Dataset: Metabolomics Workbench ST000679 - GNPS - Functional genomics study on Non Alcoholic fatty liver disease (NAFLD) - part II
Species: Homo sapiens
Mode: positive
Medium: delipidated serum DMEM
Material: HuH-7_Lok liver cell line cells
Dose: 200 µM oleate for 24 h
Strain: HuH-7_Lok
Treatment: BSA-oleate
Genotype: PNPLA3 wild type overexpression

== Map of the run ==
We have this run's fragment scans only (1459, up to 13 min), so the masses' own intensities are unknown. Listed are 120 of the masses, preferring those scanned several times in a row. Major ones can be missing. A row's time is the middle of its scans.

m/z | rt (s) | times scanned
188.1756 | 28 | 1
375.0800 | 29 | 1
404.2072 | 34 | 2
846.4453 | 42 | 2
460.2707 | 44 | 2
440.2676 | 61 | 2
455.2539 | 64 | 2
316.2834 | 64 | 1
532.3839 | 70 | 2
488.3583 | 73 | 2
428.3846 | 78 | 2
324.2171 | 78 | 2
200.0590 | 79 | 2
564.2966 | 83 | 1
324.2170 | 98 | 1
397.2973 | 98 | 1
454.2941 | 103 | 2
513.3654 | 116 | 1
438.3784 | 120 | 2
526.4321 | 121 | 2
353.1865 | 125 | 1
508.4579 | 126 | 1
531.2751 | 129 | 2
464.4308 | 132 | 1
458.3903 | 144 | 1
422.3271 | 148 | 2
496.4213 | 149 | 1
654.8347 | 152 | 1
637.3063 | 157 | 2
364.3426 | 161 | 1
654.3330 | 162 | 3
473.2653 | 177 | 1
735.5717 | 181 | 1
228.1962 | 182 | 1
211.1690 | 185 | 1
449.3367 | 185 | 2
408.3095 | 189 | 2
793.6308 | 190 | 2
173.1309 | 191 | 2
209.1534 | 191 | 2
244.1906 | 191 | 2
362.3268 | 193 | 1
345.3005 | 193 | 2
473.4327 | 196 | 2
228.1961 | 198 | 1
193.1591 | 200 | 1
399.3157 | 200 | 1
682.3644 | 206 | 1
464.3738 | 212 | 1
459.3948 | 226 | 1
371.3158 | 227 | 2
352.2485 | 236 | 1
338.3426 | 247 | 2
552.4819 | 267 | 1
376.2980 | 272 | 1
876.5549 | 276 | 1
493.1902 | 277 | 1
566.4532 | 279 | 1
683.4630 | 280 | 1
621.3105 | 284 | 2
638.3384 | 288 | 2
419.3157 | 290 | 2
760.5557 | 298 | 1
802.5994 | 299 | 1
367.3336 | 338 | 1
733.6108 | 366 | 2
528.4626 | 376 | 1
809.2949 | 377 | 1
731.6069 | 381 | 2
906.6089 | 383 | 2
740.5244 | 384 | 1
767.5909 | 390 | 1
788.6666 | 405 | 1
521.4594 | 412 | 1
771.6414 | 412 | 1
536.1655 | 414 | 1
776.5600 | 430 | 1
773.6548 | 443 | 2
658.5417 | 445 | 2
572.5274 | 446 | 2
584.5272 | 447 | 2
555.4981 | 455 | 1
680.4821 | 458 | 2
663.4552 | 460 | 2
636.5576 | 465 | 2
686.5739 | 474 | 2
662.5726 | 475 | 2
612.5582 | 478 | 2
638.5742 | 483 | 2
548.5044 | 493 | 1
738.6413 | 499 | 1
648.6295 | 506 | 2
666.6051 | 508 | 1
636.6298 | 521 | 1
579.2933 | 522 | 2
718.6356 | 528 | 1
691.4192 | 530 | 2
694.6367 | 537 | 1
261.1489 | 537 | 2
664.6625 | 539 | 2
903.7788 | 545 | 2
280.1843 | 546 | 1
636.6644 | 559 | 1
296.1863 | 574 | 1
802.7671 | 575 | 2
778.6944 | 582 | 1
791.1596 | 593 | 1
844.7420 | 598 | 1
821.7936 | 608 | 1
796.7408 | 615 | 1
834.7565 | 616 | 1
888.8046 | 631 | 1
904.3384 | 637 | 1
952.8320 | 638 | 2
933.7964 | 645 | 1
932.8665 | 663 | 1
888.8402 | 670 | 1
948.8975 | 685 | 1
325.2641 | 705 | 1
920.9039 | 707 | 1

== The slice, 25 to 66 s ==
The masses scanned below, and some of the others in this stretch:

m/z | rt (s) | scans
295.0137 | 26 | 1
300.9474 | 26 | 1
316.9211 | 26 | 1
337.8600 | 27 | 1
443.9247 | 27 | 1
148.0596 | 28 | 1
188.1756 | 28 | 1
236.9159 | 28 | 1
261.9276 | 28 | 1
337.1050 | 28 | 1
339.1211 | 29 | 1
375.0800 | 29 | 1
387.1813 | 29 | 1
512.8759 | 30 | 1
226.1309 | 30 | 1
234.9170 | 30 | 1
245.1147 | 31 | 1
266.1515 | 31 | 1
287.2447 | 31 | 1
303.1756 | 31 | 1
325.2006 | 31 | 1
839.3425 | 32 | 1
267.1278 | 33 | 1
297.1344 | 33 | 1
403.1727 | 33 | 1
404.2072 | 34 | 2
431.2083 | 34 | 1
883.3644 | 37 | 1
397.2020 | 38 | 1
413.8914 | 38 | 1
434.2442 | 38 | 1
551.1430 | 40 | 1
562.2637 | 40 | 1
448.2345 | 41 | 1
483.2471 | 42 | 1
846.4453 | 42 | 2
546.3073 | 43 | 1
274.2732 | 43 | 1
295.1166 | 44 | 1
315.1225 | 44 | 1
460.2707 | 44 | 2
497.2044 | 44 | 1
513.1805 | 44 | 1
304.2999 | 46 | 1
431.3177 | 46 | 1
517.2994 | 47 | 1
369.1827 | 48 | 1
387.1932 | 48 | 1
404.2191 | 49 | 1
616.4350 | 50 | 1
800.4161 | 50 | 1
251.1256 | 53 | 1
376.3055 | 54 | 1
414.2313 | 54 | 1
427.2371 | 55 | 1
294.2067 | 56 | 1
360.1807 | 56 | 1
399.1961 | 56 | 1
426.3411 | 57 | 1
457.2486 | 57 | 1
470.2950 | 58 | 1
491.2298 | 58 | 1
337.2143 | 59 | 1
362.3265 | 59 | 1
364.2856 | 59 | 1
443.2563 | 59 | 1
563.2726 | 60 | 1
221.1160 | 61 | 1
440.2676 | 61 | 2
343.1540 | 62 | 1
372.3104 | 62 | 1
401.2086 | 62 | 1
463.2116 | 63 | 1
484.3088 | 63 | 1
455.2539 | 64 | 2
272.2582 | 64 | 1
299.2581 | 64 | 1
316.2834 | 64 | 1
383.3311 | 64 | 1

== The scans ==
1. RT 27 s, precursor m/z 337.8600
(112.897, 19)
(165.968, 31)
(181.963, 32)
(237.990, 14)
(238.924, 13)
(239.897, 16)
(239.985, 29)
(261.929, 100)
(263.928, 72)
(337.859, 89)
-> Reads as inorganic or metal-containing ion.

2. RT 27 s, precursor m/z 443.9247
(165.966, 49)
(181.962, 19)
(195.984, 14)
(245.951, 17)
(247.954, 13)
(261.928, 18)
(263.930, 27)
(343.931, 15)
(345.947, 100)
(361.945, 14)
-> Reads as inorganic or metal-containing ion.

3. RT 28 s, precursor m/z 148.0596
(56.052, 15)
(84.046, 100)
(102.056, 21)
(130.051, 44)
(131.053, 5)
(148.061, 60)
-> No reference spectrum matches. Formula: undetermined. Small ions: 130.051 C5H8NO3+, 102.056 C4H8NO2+.

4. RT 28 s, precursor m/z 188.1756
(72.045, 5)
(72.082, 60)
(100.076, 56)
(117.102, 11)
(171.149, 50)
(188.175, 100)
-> Neutral formula C9H21N3O ([M+H]+); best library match N1-Acetylspermidine, SMILES CC(=O)NCCCNCCCCN. Belongs to Carboximidic acids and derivatives.
Peaks: 188.175 C9H22N3O+ precursor; 171.149 C9H19N2O+; 117.102 C5H13N2O+ (piece *NCCCNC(C)=O); 100.076 C5H10NO+ (piece *CCCNC(C)=O); 72.045 C3H6NO+

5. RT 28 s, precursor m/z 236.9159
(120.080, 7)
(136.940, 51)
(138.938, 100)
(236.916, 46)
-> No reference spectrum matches. Formula: undetermined. Precursor loses H3PO4 to 138.938.

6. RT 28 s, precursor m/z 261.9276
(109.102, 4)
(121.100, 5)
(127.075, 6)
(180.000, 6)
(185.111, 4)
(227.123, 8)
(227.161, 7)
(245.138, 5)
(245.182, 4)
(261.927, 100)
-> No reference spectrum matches. Formula: undetermined.

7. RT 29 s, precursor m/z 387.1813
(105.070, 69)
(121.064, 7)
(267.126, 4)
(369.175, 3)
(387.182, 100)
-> C22H27O6+; most likely C22H26O6 as [M+H]+. No structure assigned.
Ranked candidates for C22H26O6 [M+H]+: 51% Cc1ccc(C2OC3COC(c4ccc(C)cc4)OC3C(C(O)CO)O2)cc1; 5% Cc1ccc(C2OCC(C3OC(c4ccc(C)cc4)OC3C(O)CO)O2)cc1; 4% Cc1ccc(C2OCC(C(O)C(O)C3COC(c4ccc(C)cc4)O3)O2)cc1; 40% something else
Peaks: 387.182 C22H27O6+ precursor; 121.064 C8H9O+; 105.070 C8H9+

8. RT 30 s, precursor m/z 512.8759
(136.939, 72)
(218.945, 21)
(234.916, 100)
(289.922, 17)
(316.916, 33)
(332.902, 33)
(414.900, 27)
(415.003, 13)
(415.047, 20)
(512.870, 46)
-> Reads as inorganic or metal-containing ion.

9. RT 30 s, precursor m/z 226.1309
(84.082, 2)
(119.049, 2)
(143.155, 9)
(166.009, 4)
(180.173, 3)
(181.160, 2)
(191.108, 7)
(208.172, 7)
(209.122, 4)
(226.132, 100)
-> Appears at about the same time as scan 4, and the two masses fit one molecule, C9H21N3O, as [M+H]+ there and [M+K]+ here. Going by this scan only: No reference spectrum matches. Formula: undetermined.

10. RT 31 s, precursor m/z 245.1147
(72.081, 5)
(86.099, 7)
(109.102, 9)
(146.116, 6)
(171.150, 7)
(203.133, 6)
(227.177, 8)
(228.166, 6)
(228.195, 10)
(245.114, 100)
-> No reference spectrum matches. Formula: undetermined. Small ions: 109.102 C8H13+, 72.081 C4H10N+.

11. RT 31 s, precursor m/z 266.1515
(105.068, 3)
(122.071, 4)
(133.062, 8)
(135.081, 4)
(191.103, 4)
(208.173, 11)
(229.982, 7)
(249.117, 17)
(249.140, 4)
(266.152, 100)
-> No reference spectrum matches. Formula: undetermined. Small ions: 135.081 C9H11O+.

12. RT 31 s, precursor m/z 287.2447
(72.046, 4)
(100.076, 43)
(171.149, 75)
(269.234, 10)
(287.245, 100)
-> [M+H]+ of C14H30N4O2, probably N1,N12-Diacetylspermine, CC(=O)NCCCNCCCCNCCCNC(C)=O.
Ranked candidates for C14H30N4O2 [M+H]+: 72% N1,N12-Diacetylspermine, CC(=O)NCCCNCCCCNCCCNC(C)=O; 28% something else
Peaks: 287.245 C14H31N4O2+ precursor; 269.234 C14H29N4O+; 171.149 C9H19N2O+ (piece *CCCCNCCCNC(C)=O); 100.076 C5H10NO+ (piece *CCCNC(C)=O)

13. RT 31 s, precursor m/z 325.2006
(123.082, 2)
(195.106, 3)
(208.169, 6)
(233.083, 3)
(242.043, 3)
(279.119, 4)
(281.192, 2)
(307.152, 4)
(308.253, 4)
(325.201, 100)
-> Comes out with scan 12, and together they fit one molecule, C14H30N4O2, as [M+H]+ there and [M+K]+ here. That would make the ion C14H30KN4O2+.

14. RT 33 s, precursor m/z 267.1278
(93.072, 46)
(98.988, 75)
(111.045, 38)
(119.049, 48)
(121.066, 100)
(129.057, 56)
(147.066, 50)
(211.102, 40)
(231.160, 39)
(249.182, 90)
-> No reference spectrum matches. Formula: undetermined.

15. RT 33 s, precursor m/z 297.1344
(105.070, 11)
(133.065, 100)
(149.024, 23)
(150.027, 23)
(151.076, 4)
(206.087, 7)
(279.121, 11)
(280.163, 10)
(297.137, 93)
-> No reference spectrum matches. Candidate ion formulas, none certain: C15H21O6+ 0.93. If right, neutral C15H20O6, [M+H]+. Assuming C15H21O6+: fragments: 279.121 C15H19O5+, 149.024 C8H5O3+, 133.065 C9H9O+, 105.070 C8H9+.

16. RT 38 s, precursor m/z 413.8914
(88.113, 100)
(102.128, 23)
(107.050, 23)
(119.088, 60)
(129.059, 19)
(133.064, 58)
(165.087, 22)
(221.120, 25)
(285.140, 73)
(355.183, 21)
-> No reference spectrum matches. Formula: undetermined. Small ions: 107.050 C7H7O+, 102.128 C6H16N+.

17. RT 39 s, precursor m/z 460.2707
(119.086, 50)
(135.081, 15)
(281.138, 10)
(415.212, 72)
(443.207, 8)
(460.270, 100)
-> Best ion formula, uncertain: C26H38NO6+.
Peaks: 460.270 C26H38NO6+ precursor; 415.212 C24H31O6+; 281.138 C15H21O5+; 135.081 C9H11O+; 119.086 C9H11+

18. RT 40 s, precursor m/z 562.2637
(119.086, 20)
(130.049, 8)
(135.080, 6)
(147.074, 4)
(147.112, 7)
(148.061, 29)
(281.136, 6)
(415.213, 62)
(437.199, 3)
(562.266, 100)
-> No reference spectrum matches. Formula: undetermined. Small ions: 147.112 C6H15N2O2+, 130.049 C5H8NO3+, 119.086 C9H11+.

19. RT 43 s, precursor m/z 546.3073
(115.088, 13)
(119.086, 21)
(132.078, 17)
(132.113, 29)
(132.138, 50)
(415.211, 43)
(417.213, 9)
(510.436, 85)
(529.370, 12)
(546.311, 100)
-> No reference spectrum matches. Formula: undetermined. Small ions: 132.138 C7H18NO+, 132.113 C5H14N3O+, 119.086 C9H11+, 115.088 C5H11N2O+.

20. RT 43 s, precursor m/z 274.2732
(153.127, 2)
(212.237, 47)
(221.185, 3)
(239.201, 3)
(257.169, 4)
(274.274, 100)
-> Best ion formula, uncertain: C16H36NO2+. A better scan would help confirm this.
Ranked candidates for C16H35NO2 [M+H]+: 44% Lauryldiethanolamine, CCCCCCCCCCCCN(CCO)CCO; 56% something else
Peaks: 274.274 C16H36NO2+ precursor; 212.237 C14H30N+

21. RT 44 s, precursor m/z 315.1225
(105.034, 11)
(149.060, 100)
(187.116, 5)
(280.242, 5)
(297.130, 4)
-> [M+H]+ of C18H18O5; best candidate, uncertain: Diethylene glycol dibenzoate, O=C(OCCOCCOC(=O)c1ccccc1)c1ccccc1. A better scan would help confirm this.
Ranked candidates for C18H18O5 [M+H]+: 51% Diethylene glycol dibenzoate, O=C(OCCOCCOC(=O)c1ccccc1)c1ccccc1; 49% something else
Peaks: 149.060 C9H9O2+; 105.034 C7H5O+

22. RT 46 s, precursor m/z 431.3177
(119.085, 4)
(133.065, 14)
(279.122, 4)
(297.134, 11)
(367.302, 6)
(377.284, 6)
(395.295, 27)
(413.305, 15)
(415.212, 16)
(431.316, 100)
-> [M+H]+ of C27H42O4, probably CC(CCCC(C)C1CCC2C3C(O)CC4=CC(=O)CCC4(C)C3CCC12C)C(=O)O.
Ranked candidates for C27H42O4 [M+H]+: 73% CC(CCCC(C)C1CCC2C3C(O)CC4=CC(=O)CCC4(C)C3CCC12C)C(=O)O; 4% CC(CCCC(C)C1(O)CCC2C3CCC4=CC(=O)CCC4(C)C3CCC21C)C(=O)O; 23% something else
Peaks: 431.316 C27H43O4+ precursor; 413.305 C27H41O3+; 395.295 C27H39O2+; 377.284 C27H37O+; 133.065 C9H9O+; 119.085 C9H11+

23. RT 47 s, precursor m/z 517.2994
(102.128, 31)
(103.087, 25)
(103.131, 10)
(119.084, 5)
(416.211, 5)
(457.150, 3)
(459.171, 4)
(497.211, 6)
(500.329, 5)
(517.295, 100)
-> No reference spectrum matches. Formula: undetermined. Small ions: 103.087 C4H11N2O+, 102.128 C6H16N+.

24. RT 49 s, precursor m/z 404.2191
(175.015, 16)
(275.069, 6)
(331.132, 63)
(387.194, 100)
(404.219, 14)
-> Reads as metal adduct ion.

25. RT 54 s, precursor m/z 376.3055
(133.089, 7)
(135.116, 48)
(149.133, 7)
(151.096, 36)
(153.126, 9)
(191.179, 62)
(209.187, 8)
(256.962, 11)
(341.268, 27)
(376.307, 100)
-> Best ion formula, uncertain: C20H42NO5+.
Peaks: 376.307 C20H42NO5+ precursor; 341.268 C20H37O4+; 191.179 C14H23+; 151.096 C6H15O4+; 149.133 C11H17+; 135.116 C10H15+

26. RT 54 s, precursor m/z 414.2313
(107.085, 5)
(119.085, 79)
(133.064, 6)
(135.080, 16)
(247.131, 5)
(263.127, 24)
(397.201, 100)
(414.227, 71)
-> C24H32NO5+; most likely C24H28O5 as [M+NH4]+. No structure assigned.
Peaks: 414.227 C24H32NO5+ precursor; 397.201 C24H29O5+; 263.127 C15H19O4+; 135.080 C9H11O+; 133.064 C9H9O+; 119.085 C9H11+; 107.085 C8H11+

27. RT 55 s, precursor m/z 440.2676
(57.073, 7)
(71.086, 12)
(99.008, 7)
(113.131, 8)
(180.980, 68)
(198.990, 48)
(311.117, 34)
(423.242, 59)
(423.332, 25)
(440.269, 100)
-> [M+NH4]+ of C20H38O7S, probably Docusate, CCCCC(CC)COC(=O)CC(C(=O)OCC(CC)CCCC)S(=O)(=O)O. Class: Fatty Acyls.
Ranked candidates for C20H38O7S [M+NH4]+: 76% Docusate, CCCCC(CC)COC(=O)CC(C(=O)OCC(CC)CCCC)S(=O)(=O)O; 4% 1,4-dioctoxy-1,4-dioxobutane-2-sulfonic acid, CCCCCCCCOC(=O)CC(C(=O)OCCCCCCCC)S(=O)(=O)O; 20% something else
Peaks: 440.269 C20H42NO7S+ precursor; 423.242 C20H39O7S+; 311.117 C12H23O7S+; 198.990 C4H7O7S+; 180.980 C4H5O6S+; 99.008 C4H3O3+; 71.086 C5H11+

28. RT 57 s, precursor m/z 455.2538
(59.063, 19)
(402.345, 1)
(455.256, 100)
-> Best ion formula, uncertain: C26H35N2O5+. This ion alone may not settle the call.

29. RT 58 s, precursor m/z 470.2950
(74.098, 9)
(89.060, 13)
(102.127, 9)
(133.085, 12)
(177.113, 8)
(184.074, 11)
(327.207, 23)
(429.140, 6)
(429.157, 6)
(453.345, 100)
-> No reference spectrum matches. Formula: undetermined. Small ions: 102.127 C6H16N+, 89.060 C4H9O2+.

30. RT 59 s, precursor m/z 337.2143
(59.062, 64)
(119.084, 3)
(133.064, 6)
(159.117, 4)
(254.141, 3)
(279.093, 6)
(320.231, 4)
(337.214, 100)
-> Best ion formula, uncertain: C18H34KO3+. This ion alone may not settle the call.

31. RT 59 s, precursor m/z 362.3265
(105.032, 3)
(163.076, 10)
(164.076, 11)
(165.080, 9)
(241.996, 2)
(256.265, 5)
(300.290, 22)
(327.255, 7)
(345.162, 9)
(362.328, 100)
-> Likely CCCCCCCCCCCCN(CCOCCO)CCOCCO or a close isomer (C20H43NO4, [M+H]+).

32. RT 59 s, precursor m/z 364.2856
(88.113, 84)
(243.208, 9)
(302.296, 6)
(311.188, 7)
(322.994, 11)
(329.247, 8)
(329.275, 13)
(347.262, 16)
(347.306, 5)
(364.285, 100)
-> Best ion formula, uncertain: C22H38NO3+.

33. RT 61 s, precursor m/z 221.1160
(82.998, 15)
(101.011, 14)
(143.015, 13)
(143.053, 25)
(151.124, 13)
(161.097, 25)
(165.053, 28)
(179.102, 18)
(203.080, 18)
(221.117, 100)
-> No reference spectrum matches. Formula: undetermined. Precursor loses C4H8 to 165.053. Small ions: 151.124 C9H15N2+.

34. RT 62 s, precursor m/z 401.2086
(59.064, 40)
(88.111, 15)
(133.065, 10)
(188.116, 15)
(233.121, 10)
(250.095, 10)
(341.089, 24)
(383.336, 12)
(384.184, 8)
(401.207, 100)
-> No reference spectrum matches. Formula: undetermined.

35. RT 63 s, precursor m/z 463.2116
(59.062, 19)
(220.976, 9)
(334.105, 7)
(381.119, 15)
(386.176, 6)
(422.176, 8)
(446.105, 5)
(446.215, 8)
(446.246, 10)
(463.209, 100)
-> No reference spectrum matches. Formula: undetermined.

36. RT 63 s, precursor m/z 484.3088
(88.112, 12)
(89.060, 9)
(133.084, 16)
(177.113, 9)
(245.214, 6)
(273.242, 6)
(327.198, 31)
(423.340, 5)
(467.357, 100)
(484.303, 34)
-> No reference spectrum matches. Formula: undetermined. Small ions: 89.060 C4H9O2+, 88.112 C5H14N+.

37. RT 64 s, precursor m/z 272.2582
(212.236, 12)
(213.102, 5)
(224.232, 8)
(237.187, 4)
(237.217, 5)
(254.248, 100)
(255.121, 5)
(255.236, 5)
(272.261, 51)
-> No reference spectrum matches. Candidate ion formulas, none certain: C16H34NO2+ 0.84. If right, neutral C16H33NO2, [M+H]+. Precursor loses H2O to 254.248, C2H4O2 to 212.236.

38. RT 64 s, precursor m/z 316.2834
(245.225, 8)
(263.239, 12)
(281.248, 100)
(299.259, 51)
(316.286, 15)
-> C18H38NO3+; most likely C18H34O3 as [M+NH4]+. No structure assigned. Class: Fatty Acyls.
Ranked candidates for C18H34O3 [M+NH4]+: 19% 10-Oxooctadecanoic acid, CCCCCCCCC(=O)CCCCCCCCC(=O)O; 13% FA 18:1+1O, CCCCCCCCC1OC1CCCCCCCC(=O)O; 10% 9-Oxooctadecanoic acid, CCCCCCCCCC(=O)CCCCCCCC(=O)O; 3% 8-oxo-octadecanoic acid, CCCCCCCCCCC(=O)CCCCCCC(=O)O; 3% 12-Oxooctadecanoic acid, CCCCCCC(=O)CCCCCCCCCCC(=O)O; 52% something else
Peaks: 316.286 C18H38NO3+ precursor; 299.259 C18H35O3+; 281.248 C18H33O2+; 245.225 C18H29+

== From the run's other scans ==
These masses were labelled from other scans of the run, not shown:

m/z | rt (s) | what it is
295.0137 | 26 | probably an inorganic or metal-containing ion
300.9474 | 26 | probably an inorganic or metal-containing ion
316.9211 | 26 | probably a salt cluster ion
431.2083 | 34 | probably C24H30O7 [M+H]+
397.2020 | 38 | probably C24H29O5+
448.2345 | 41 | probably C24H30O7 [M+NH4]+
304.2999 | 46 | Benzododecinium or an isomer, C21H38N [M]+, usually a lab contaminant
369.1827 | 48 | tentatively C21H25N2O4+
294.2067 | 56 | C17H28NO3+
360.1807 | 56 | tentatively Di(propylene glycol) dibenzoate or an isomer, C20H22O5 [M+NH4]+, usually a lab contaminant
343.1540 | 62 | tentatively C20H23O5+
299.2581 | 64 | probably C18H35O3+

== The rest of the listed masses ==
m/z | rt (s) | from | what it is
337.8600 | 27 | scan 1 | probably an inorganic or metal-containing ion
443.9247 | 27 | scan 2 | probably an inorganic or metal-containing ion
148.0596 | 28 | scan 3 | not assigned
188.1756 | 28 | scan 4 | putatively N1-Acetylspermidine, C9H21N3O [M+H]+
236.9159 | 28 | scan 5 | not assigned
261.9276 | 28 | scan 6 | not assigned
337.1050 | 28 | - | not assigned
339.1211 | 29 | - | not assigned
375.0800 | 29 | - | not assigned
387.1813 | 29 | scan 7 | probably C22H26O6 [M+H]+
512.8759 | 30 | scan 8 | probably an inorganic or metal-containing ion
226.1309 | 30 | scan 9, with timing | probably [M+K]+ of the molecule that gives 188.1756 (putatively N1-Acetylspermidine)
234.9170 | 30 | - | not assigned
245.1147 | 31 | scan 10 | not assigned
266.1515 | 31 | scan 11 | not assigned
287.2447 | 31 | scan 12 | likely N1,N12-Diacetylspermine, C14H30N4O2 [M+H]+
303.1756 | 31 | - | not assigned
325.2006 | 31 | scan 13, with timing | probably [M+K]+ of the molecule that gives 287.2447 (likely N1,N12-Diacetylspermine)
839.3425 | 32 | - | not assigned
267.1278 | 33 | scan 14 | not assigned
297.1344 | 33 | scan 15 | not assigned
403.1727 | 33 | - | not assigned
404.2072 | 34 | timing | probably [M+NH4]+ of the molecule that gives 387.1813 (C22H26O6)
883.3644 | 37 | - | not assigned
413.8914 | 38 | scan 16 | not assigned
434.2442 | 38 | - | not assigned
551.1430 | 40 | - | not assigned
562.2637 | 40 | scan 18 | not assigned
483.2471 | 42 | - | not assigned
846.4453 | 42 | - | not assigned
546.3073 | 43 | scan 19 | not assigned
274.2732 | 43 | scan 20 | tentatively C16H36NO2+
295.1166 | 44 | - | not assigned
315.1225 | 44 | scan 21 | tentatively Diethylene glycol dibenzoate, C18H18O5 [M+H]+, usually a lab contaminant
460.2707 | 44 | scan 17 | tentatively C26H38NO6+
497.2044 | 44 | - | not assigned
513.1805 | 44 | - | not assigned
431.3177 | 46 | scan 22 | likely CC(CCCC(C)C1CCC2C3C(O)CC4=CC(=O)CCC4(C)C3CCC12C)C(=O)O, C27H42O4 [M+H]+
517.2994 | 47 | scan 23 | not assigned
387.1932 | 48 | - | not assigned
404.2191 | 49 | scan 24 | probably a metal adduct ion
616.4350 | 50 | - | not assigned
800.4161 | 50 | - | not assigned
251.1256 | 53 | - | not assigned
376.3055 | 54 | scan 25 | tentatively C20H42NO5+
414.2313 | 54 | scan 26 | probably C24H28O5 [M+NH4]+
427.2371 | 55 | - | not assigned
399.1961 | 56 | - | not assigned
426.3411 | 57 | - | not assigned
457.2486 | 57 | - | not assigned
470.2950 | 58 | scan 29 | not assigned
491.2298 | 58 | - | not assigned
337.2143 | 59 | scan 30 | tentatively C18H34KO3+
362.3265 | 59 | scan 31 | likely CCCCCCCCCCCCN(CCOCCO)CCOCCO or an isomer, C20H43NO4 [M+H]+, usually a lab contaminant
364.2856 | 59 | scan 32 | tentatively C22H38NO3+
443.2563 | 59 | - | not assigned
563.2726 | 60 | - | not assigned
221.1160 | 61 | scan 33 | not assigned
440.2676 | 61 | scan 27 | likely Docusate, C20H38O7S [M+NH4]+, usually a lab contaminant
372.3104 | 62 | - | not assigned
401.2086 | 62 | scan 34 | not assigned
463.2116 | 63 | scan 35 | not assigned
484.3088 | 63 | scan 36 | not assigned
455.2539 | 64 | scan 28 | tentatively C26H35N2O5+
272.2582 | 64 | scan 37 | not assigned
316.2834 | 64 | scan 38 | probably C18H34O3 [M+NH4]+
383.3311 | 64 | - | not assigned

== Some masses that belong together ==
- At 28 s, 2 masses probably come from one molecule, putatively N1-Acetylspermidine (C9H21N3O): 188.1756 [M+H]+ and 226.1309 [M+K]+.
- At 29 s, 2 masses probably come from one molecule, C22H26O6: 387.1813 [M+H]+ and 404.2072 [M+NH4]+.
- At 31 s, 2 masses probably come from one molecule, likely N1,N12-Diacetylspermine (C14H30N4O2): 287.2447 [M+H]+ and 325.2006 [M+K]+.